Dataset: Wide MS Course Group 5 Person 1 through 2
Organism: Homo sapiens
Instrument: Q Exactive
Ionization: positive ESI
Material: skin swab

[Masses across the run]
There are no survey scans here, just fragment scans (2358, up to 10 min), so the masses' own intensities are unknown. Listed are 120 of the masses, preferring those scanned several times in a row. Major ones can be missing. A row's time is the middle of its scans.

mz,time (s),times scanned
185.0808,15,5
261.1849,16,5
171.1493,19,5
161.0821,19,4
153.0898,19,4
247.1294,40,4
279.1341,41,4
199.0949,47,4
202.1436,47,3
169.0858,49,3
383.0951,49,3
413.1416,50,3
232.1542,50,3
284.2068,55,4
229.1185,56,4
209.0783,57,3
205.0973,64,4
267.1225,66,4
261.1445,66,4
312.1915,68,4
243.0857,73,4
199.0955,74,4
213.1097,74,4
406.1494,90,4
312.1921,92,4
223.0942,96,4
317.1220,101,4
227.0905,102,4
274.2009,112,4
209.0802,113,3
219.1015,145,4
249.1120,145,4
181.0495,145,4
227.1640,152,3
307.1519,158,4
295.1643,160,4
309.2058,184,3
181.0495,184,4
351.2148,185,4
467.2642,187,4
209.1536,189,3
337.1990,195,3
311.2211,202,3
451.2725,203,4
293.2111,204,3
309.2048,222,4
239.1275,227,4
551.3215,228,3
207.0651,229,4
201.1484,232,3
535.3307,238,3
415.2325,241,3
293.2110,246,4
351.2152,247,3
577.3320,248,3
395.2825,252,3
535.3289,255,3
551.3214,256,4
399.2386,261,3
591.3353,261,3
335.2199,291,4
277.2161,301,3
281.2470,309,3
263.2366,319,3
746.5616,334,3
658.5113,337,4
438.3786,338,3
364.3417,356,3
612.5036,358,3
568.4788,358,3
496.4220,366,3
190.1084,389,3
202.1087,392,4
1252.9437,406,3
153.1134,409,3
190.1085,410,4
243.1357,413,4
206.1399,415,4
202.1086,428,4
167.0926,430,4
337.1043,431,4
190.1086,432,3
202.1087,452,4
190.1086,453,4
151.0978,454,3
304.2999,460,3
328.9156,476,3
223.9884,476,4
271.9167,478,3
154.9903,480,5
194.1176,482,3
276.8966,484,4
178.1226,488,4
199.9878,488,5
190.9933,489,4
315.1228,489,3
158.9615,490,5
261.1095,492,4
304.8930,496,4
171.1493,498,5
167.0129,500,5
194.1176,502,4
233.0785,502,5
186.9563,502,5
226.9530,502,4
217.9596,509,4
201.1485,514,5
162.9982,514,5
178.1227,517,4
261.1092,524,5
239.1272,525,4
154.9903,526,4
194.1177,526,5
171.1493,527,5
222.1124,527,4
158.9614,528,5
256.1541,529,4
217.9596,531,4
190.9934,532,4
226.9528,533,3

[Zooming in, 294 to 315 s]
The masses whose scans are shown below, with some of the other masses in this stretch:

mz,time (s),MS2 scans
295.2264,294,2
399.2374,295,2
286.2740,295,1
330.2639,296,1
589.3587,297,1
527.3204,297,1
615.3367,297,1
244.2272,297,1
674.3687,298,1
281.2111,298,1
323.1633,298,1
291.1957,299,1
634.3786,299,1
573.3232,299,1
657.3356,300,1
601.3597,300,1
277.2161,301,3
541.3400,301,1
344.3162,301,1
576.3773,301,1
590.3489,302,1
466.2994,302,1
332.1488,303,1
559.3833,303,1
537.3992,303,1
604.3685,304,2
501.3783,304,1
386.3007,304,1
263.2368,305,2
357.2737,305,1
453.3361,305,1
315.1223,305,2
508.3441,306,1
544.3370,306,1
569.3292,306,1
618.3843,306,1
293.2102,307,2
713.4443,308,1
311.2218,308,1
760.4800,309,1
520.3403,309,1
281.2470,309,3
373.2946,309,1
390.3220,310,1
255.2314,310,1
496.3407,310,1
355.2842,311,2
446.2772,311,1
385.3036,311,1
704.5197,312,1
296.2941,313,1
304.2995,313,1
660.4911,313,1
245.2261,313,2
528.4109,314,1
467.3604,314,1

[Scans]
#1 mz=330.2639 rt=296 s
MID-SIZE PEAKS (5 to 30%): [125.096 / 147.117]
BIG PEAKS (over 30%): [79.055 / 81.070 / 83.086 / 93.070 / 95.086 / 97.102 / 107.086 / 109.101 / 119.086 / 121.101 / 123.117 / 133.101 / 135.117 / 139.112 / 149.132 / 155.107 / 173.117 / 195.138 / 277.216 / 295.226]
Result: Ion C18H36NO4+, likely [M+NH4]+ of C18H32O4; structure open. (p = 0.96).
Peak assignments:
- 295.226 C18H31O3+
- 277.216 C18H29O2+
- 173.117 C9H17O3+
- 155.107 C9H15O2+
- 149.132 C11H17+
- 147.117 C11H15+
- 139.112 C9H15O+
- 135.117 C10H15+
- 133.101 C10H13+
- 123.117 C9H15+
- 121.101 C9H13+
- 119.086 C9H11+
- 109.101 C8H13+
- 107.086 C8H11+
- 97.102 C7H13+
- 95.086 C7H11+
- 93.070 C7H9+
- 83.086 C6H11+
- 81.070 C6H9+
- 79.055 C6H7+

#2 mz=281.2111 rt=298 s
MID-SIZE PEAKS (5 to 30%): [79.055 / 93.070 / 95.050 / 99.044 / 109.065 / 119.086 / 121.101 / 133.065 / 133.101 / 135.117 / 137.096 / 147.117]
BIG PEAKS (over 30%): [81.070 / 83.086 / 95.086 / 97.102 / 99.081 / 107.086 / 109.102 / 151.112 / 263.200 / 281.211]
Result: Ion C17H29O3+, likely [M+H]+ of C17H28O3; structure open. (p = 0.97).
Peak assignments:
- 281.211 precursor
- 263.200 C17H27O2+
- 151.112 C10H15O+
- 147.117 C11H15+
- 137.096 C9H13O+
- 135.117 C10H15+
- 133.101 C10H13+
- 133.065 C9H9O+
- 121.101 C9H13+
- 119.086 C9H11+
- 109.102 C8H13+
- 109.065 C7H9O+
- 107.086 C8H11+
- 99.081 C6H11O+
- 99.044 C5H7O2+
- 97.102 C7H13+
- 95.086 C7H11+
- 95.050 C6H7O+
- 93.070 C7H9+
- 83.086 C6H11+
- 81.070 C6H9+
- 79.055 C6H7+

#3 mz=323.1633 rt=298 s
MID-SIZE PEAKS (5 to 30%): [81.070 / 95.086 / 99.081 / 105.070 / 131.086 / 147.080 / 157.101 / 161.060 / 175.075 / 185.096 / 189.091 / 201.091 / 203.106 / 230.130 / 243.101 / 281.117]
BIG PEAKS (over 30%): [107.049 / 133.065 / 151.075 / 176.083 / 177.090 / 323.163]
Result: Precursor ion composition C21H23O3+; no structure assigned.
Peak assignments:
- 323.163 precursor
- 281.117 C18H17O3+
- 243.101 C15H15O3+
- 230.130 C15H18O2+•
- 203.106 C13H15O2+
- 201.091 C13H13O2+
- 189.091 C12H13O2+
- 185.096 C13H13O+
- 177.090 C11H13O2+
- 176.083 C11H12O2+•
- 175.075 C11H11O2+
- 161.060 C10H9O2+
- 157.101 C12H13+
- 151.075 C9H11O2+
- 147.080 C10H11O+
- 133.065 C9H9O+
- 131.086 C10H11+
- 107.049 C7H7O+
- 105.070 C8H9+
- 99.081 C6H11O+
- 95.086 C7H11+
- 81.070 C6H9+

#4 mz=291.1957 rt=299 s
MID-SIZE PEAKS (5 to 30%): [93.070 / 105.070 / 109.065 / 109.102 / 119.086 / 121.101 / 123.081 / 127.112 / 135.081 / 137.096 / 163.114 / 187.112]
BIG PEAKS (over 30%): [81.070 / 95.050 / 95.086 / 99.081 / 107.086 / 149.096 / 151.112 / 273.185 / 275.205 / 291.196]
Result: The ion is C18H27O3+. (p = 1.00).
Ranked candidates for C18H26O3 [M+H]+:
- 12-[(1Z,3Z)-hexa-1,3-dienoxy]dodeca-6,9,11-trienoic acid, CCC=CC=COC=CC=CCC=CCCCCC(=O)O, p=0.09
- not listed, p=0.91
Peak assignments:
- 291.196 precursor
- 273.185 C18H25O2+
- 187.112 C13H15O+
- 151.112 C10H15O+
- 149.096 C10H13O+
- 137.096 C9H13O+
- 135.081 C9H11O+
- 127.112 C8H15O+
- 121.101 C9H13+
- 119.086 C9H11+
- 109.102 C8H13+
- 109.065 C7H9O+
- 107.086 C8H11+
- 105.070 C8H9+
- 99.081 C6H11O+
- 95.086 C7H11+
- 95.050 C6H7O+
- 93.070 C7H9+
- 81.070 C6H9+

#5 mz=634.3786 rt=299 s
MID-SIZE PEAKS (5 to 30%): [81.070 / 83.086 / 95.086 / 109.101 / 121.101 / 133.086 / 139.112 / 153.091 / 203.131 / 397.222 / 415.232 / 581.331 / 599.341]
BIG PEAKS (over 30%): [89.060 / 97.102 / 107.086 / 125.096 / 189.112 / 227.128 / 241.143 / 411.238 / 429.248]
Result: The ion is C31H56NO12+. (p = 0.99).
Peak assignments:
- 599.341 C31H51O11+
- 581.331 C31H49O10+
- 429.248 C22H37O8+
- 415.232 C21H35O8+
- 411.238 C22H35O7+
- 397.222 C21H33O7+
- 241.143 C13H21O4+
- 227.128 C12H19O4+
- 203.131 C13H17NO+•
- 189.112 C9H17O4+
- 153.091 C9H13O2+
- 139.112 C9H15O+
- 133.086 C6H13O3+
- 121.101 C9H13+
- 109.101 C8H13+
- 107.086 C8H11+
- 97.102 C7H13+
- 95.086 C7H11+
- 89.060 C4H9O2+
- 83.086 C6H11+
- 81.070 C6H9+

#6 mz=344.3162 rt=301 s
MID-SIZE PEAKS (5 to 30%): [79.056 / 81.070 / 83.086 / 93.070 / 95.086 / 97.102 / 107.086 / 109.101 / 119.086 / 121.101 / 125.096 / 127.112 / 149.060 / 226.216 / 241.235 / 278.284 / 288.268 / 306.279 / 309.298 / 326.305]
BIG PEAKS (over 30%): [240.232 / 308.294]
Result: Ion C20H42NO3+, likely [M+H]+ of C20H41NO3; structure open. (p = 0.86).
Peak assignments:
- 326.305 C20H40NO2+
- 308.294 C20H38NO+
- 278.284 C19H36N+
- 240.232 C15H30NO+
- 226.216 C14H28NO+
- 127.112 C8H15O+
- 121.101 C9H13+
- 119.086 C9H11+
- 109.101 C8H13+
- 107.086 C8H11+
- 97.102 C7H13+
- 95.086 C7H11+
- 93.070 C7H9+
- 83.086 C6H11+
- 81.070 C6H9+

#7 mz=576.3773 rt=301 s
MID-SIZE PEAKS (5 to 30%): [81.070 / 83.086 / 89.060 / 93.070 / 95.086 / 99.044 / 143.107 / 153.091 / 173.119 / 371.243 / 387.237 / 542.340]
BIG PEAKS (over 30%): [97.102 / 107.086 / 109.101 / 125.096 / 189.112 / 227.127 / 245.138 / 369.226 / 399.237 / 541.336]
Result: The ion is C29H54NO10+. (p = 0.96).
Peak assignments:
- 541.336 C29H49O9+
- 399.237 C21H35O7+
- 387.237 C20H35O7+
- 371.243 C20H35O6+
- 369.226 C20H33O6+
- 245.138 C12H21O5+
- 227.127 C12H19O4+
- 189.112 C9H17O4+
- 173.119 C12H15N+•
- 153.091 C9H13O2+
- 143.107 C8H15O2+
- 109.101 C8H13+
- 107.086 C8H11+
- 99.044 C5H7O2+
- 97.102 C7H13+
- 95.086 C7H11+
- 93.070 C7H9+
- 89.060 C4H9O2+
- 83.086 C6H11+
- 81.070 C6H9+

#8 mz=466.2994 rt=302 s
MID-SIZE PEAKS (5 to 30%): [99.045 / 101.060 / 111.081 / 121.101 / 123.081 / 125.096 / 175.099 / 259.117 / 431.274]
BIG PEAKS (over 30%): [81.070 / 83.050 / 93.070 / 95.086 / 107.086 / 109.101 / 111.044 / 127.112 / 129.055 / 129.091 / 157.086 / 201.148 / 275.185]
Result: The ion is C22H44NO9+. (p = 1.00).
Peak assignments:
- 275.185 C14H27O5+
- 201.148 C11H21O3+
- 175.099 C11H13NO+•
- 157.086 C8H13O3+
- 129.091 C7H13O2+
- 129.055 C6H9O3+
- 127.112 C8H15O+
- 121.101 C9H13+
- 111.081 C7H11O+
- 111.044 C6H7O2+
- 109.101 C8H13+
- 107.086 C8H11+
- 101.060 C5H9O2+
- 99.045 C5H7O2+
- 95.086 C7H11+
- 93.070 C7H9+
- 83.050 C5H7O+
- 81.070 C6H9+

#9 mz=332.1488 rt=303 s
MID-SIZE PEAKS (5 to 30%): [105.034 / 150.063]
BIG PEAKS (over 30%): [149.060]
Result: Diethylene glycol dibenzoate, O=C(OCCOCCOC(=O)c1ccccc1)c1ccccc1; C18H18O5, [M+NH4]+. No standard was run. (p = 0.97). Class: Benzene and substituted derivatives.
Ranked candidates for C18H18O5 [M+NH4]+:
- Diethylene glycol dibenzoate, O=C(OCCOCCOC(=O)c1ccccc1)c1ccccc1, p=0.97
- not listed, p=0.03
Peak assignments:
- 149.060 C9H9O2+ (piece *CCOC(=O)c1ccccc1)
- 105.034 C7H5O+ benzoyl

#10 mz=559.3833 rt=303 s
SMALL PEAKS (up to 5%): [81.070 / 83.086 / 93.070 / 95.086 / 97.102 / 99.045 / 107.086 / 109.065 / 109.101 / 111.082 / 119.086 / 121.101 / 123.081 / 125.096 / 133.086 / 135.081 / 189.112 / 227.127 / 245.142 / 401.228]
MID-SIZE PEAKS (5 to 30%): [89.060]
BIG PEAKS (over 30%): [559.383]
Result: Ion C28H56NaO9+, likely [M+Na]+ of C28H56O9; structure open. Another ion of the same compound would help confirm this. (p = 0.91).
Peak assignments:
- 559.383 precursor
- 227.127 C12H19O4+
- 189.112 C9H17O4+
- 135.081 C9H11O+
- 133.086 C6H13O3+
- 121.101 C9H13+
- 119.086 C9H11+
- 109.101 C8H13+
- 109.065 C7H9O+
- 107.086 C8H11+
- 97.102 C7H13+
- 95.086 C7H11+
- 93.070 C7H9+
- 89.060 C4H9O2+
- 83.086 C6H11+
- 81.070 C6H9+

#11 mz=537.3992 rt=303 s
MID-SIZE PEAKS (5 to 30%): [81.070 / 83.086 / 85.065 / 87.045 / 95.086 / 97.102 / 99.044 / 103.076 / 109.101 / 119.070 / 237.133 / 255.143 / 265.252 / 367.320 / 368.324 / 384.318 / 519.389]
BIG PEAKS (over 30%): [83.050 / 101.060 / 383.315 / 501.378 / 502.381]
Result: Ion C28H57O9+, likely [M+H]+ of C28H56O9; structure open. (p = 0.99).
Ranked candidates for C28H56O9 [M+H]+:
- CCCCCCC(O)CCCCCCCCCCC(=O)OCC(CO)(CO)COCC(CO)(CO)CO (in silico), p=0.08
- CCCCCCCCCCCCCCCCC(O)C(=O)OCC(CO)(CO)COCC(CO)(CO)CO, p=0.06
- CC(C)CCCCCCCCCCCCCC(O)C(=O)OCC(CO)(CO)COCC(CO)(CO)CO, p=0.04
- not listed, p=0.82
Peak assignments:
- 519.389 C28H55O8+
- 501.378 C28H53O7+
- 265.252 C18H33O+
- 255.143 C10H23O7+
- 237.133 C10H21O6+
- 119.070 C5H11O3+
- 109.101 C8H13+
- 103.076 C5H11O2+
- 101.060 C5H9O2+
- 99.044 C5H7O2+
- 97.102 C7H13+
- 95.086 C7H11+
- 87.045 C4H7O2+
- 85.065 C5H9O+
- 83.086 C6H11+
- 83.050 C5H7O+
- 81.070 C6H9+

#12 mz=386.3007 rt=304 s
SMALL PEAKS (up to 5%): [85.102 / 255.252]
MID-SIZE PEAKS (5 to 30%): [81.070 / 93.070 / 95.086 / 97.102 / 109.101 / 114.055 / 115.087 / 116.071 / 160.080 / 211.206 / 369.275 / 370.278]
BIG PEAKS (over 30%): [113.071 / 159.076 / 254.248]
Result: Ion C20H40N3O4+, likely [M+H]+ of C20H39N3O4; structure open. (p = 0.85). Class: Carboxylic acids and derivatives.
Ranked candidates for C20H39N3O4 [M+H]+:
- Citrulline-C14:0, CCCCCCCCCCCCCC(=O)NC(CCCNC(N)=O)C(=O)O (in silico), p=0.12
- not listed, p=0.88
Peak assignments:
- 369.275 C20H37N2O4+
- 254.248 C16H32NO+
- 211.206 C14H27O+
- 159.076 C6H11N2O3+
- 116.071 C5H10NO2+
- 115.087 C5H11N2O+
- 114.055 C5H8NO2+
- 113.071 C5H9N2O+
- 109.101 C8H13+
- 97.102 C7H13+
- 95.086 C7H11+
- 93.070 C7H9+
- 85.102 C6H13+
- 81.070 C6H9+

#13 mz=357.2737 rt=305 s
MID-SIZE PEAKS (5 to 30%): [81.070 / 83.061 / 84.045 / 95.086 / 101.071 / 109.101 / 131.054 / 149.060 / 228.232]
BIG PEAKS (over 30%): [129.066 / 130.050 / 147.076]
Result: Level 2: Gln-C14:0 | C19H36N2O4 | [M+H]+ | CCCCCCCCCCCCCC(=O)NC(CCC(N)=O)C(=O)O Chain, branch and double-bond positions are not determined.
Peak assignments:
- 228.232 C14H30NO+
- 149.060 C9H9O2+
- 147.076 C5H11N2O3+
- 130.050 C5H8NO3+
- 129.066 C5H9N2O2+
- 109.101 C8H13+
- 101.071 C4H9N2O+
- 95.086 C7H11+
- 84.045 C4H6NO+
- 83.061 C4H7N2+
- 81.070 C6H9+

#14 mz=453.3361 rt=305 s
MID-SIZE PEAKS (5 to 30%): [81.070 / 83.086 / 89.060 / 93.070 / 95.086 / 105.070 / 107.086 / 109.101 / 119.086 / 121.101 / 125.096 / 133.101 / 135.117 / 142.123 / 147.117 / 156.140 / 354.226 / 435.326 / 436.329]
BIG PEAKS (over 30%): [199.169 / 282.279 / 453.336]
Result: The ion is C30H45O3+. (p = 0.98).
Peak assignments:
- 453.336 precursor
- 435.326 C30H43O2+
- 199.169 C12H23O2+
- 147.117 C11H15+
- 135.117 C10H15+
- 133.101 C10H13+
- 121.101 C9H13+
- 119.086 C9H11+
- 109.101 C8H13+
- 107.086 C8H11+
- 105.070 C8H9+
- 95.086 C7H11+
- 93.070 C7H9+
- 83.086 C6H11+
- 81.070 C6H9+

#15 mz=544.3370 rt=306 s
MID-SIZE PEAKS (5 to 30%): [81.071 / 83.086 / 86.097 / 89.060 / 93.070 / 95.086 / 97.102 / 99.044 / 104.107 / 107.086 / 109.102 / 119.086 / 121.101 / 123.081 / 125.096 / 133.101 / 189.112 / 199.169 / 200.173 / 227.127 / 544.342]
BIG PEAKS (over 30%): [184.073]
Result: [M+H]+ of LPC 20:4, C28H50NO7P (rule-based lipid annotation).
Peak assignments:
- 544.342 precursor
- 227.127 C12H19O4+
- 199.169 C12H23O2+
- 189.112 C9H17O4+
- 184.073 C5H15NO4P+
- 133.101 C10H13+
- 121.101 C9H13+
- 119.086 C9H11+
- 109.102 C8H13+
- 107.086 C8H11+
- 104.107 C5H14NO+
- 99.044 C5H7O2+
- 97.102 C7H13+
- 95.086 C7H11+
- 93.070 C7H9+
- 86.097 C5H12N+
- 83.086 C6H11+
- 81.071 C6H9+

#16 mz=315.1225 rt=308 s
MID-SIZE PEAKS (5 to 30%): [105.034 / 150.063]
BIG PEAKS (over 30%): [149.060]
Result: Appears at about the same time as scan 9, and together they fit one molecule, C18H18O5, as [M+NH4]+ there and [M+H]+ here. Likely Diethylene glycol dibenzoate, O=C(OCCOCCOC(=O)c1ccccc1)c1ccccc1 or a close isomer (C18H18O5, [M+H]+). (p = 0.89).
Ranked candidates for C18H18O5 [M+H]+:
- Diethylene glycol dibenzoate, O=C(OCCOCCOC(=O)c1ccccc1)c1ccccc1, p=0.42
- not listed, p=0.58
Peak assignments:
- 149.060 C9H9O2+
- 105.034 C7H5O+

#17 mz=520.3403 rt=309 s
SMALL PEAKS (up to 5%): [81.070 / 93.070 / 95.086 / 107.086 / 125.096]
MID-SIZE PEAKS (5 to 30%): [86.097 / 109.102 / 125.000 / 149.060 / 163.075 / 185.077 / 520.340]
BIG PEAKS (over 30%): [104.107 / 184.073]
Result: Lipid: LPC 18:2 (C26H50NO7P, [M+H]+).
Peak assignments:
- 520.340 precursor
- 184.073 C5H15NO4P+
- 163.075 C10H11O2+
- 149.060 C9H9O2+
- 125.000 C2H6O4P+
- 109.102 C8H13+
- 107.086 C8H11+
- 104.107 C5H14NO+
- 95.086 C7H11+
- 93.070 C7H9+
- 86.097 C5H12N+
- 81.070 C6H9+

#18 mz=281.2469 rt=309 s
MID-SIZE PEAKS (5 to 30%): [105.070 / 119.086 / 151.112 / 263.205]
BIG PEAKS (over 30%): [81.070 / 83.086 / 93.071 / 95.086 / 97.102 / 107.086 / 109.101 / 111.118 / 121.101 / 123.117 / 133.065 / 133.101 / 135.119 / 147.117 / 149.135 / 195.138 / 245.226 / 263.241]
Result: The ion is C18H33O2+. (p = 1.00). Class: Fatty Acyls.
Peak assignments:
- 245.226 C18H29+
- 195.138 C12H19O2+
- 151.112 C10H15O+
- 147.117 C11H15+
- 133.101 C10H13+
- 123.117 C9H15+
- 121.101 C9H13+
- 119.086 C9H11+
- 109.101 C8H13+
- 107.086 C8H11+
- 105.070 C8H9+
- 97.102 C7H13+
- 95.086 C7H11+
- 83.086 C6H11+
- 81.070 C6H9+

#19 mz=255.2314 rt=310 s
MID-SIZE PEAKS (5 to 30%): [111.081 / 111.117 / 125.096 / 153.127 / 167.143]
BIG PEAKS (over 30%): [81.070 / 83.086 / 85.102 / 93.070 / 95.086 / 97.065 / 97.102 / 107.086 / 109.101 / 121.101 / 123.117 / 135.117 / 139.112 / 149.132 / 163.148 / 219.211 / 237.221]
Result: The ion is C16H31O2+. (p = 1.00). Class: Fatty Acyls.
Peak assignments:
- 237.221 C16H29O+
- 219.211 C16H27+
- 167.143 C11H19O+
- 153.127 C10H17O+
- 139.112 C9H15O+
- 135.117 C10H15+
- 123.117 C9H15+
- 121.101 C9H13+
- 111.117 C8H15+
- 111.081 C7H11O+
- 109.101 C8H13+
- 107.086 C8H11+
- 97.102 C7H13+
- 97.065 C6H9O+
- 95.086 C7H11+
- 93.070 C7H9+
- 85.102 C6H13+
- 83.086 C6H11+
- 81.070 C6H9+

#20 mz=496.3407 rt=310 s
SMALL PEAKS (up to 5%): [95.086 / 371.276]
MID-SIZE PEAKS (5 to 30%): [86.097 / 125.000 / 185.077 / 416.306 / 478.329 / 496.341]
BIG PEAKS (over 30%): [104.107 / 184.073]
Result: LPC 16:0, C24H50NO7P, [M+H]+; lysophosphatidylcholine by its class-specific fragments. Branching and the place of the chain on the backbone are not determined.
Peak assignments:
- 496.341 precursor
- 478.329 C24H49NO6P+
- 184.073 C5H15NO4P+
- 125.000 C2H6O4P+
- 104.107 C5H14NO+
- 95.086 C7H11+
- 86.097 C5H12N+

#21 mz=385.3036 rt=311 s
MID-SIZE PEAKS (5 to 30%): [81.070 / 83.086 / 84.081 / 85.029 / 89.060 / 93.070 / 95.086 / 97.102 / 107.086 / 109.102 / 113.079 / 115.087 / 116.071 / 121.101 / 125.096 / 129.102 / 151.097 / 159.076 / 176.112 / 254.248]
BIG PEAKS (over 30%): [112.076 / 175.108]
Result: Ion C21H41N2O4+, likely [M+H]+ of C21H40N2O4; structure open. (p = 0.71).
Peak assignments:
- 254.248 C16H32NO+
- 175.108 C7H15N2O3+
- 159.076 C6H11N2O3+
- 151.097 C6H15O4+
- 129.102 C6H13N2O+
- 121.101 C9H13+
- 116.071 C5H10NO2+
- 115.087 C5H11N2O+
- 112.076 C6H10NO+
- 109.102 C8H13+
- 107.086 C8H11+
- 97.102 C7H13+
- 95.086 C7H11+
- 93.070 C7H9+
- 85.029 C4H5O2+
- 84.081 C5H10N+
- 83.086 C6H11+
- 81.070 C6H9+

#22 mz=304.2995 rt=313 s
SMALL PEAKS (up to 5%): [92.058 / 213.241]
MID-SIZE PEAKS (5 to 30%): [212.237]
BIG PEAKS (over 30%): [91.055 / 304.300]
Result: Benzododecinium, CCCCCCCCCCCC[N+](C)(C)Cc1ccccc1 or a close isomer (C21H38N, [M]+). (p = 0.96). Class: Benzene and substituted derivatives.
Peak assignments:
- 304.300 precursor
- 212.237 C14H30N+
- 91.055 C7H7+

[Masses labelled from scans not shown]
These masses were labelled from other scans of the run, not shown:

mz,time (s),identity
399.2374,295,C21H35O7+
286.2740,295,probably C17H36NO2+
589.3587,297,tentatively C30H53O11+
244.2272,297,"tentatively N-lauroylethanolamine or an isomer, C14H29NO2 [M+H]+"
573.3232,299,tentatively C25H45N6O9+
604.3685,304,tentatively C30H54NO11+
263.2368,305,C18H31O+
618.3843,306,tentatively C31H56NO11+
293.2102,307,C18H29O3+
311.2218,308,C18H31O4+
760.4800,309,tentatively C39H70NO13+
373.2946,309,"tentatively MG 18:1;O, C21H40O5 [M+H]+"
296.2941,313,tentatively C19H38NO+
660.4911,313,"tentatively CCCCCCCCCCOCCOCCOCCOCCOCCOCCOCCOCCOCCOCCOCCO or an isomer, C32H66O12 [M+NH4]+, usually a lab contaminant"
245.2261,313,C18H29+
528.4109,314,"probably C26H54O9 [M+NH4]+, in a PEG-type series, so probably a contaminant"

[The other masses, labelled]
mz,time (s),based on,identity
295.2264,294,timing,probably [M+H-H2O]+ of the molecule that gives 330.2639 (C18H32O4)
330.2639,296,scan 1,probably C18H32O4 [M+NH4]+
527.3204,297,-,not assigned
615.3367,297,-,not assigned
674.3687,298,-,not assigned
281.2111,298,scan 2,probably C17H28O3 [M+H]+
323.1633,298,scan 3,C21H23O3+
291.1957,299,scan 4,C18H27O3+
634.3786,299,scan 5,C31H56NO12+
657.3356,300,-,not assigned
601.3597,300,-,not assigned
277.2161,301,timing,probably [M+H-2H2O]+ of the molecule that gives 330.2639 (C18H32O4)
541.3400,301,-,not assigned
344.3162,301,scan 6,probably C20H41NO3 [M+H]+
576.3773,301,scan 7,C29H54NO10+
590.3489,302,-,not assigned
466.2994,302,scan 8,C22H44NO9+
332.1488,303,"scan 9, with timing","probably [M+NH4]+ of the molecule that gives 315.1223 (likely Diethylene glycol dibenzoate or an isomer), usually a lab contaminant"
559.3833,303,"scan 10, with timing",probably [M+Na]+ of the molecule that gives 537.3992 (C28H56O9)
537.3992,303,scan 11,probably C28H56O9 [M+H]+
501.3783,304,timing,probably [M+H-2H2O]+ of the molecule that gives 537.3992 (C28H56O9)
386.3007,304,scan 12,probably C20H39N3O4 [M+H]+
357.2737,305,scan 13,"putatively Gln-C14:0 or an isomer, C19H36N2O4 [M+H]+"
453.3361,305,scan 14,C30H45O3+
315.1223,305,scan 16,"likely Diethylene glycol dibenzoate or an isomer, C18H18O5 [M+H]+, usually a lab contaminant"
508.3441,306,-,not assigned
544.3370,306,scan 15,"LPC 20:4, C28H50NO7P [M+H]+"
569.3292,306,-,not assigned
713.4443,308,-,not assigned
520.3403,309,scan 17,"LPC 18:2, C26H50NO7P [M+H]+"
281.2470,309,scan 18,C18H33O2+
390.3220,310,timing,probably [M+NH4]+ of the molecule that gives 373.2946 (tentatively MG 18:1;O)
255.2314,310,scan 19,C16H31O2+
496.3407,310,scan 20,"LPC 16:0, C24H50NO7P [M+H]+"
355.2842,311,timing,probably [M+H-H2O]+ of the molecule that gives 373.2946 (tentatively MG 18:1;O)
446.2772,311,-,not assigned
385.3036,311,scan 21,probably C21H40N2O4 [M+H]+
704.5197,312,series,"probably an ethoxylated polymer, one of a series 44.026 Da apart in neutral mass"
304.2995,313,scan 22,"Benzododecinium or an isomer, C21H38N [M]+, usually a lab contaminant"
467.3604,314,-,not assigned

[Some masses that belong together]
- At 296 s, 3 masses probably come from one molecule, C18H32O4: 330.2639 [M+NH4]+, 295.2264 [M+H-H2O]+ and 277.2161 [M+H-2H2O]+.
- At 303 s, 3 masses probably come from one molecule, C28H56O9: 537.3992 [M+H]+, 559.3833 [M+Na]+ and 501.3783 [M+H-2H2O]+.
- At 305 s, 2 masses probably come from one molecule, likely Diethylene glycol dibenzoate or an isomer (C18H18O5), usually a lab contaminant: 315.1223 [M+H]+ and 332.1488 [M+NH4]+.
- At 309 s, 3 masses probably come from one molecule, tentatively MG 18:1;O (C21H40O5): 373.2946 [M+H]+, 390.3220 [M+NH4]+ and 355.2842 [M+H-H2O]+.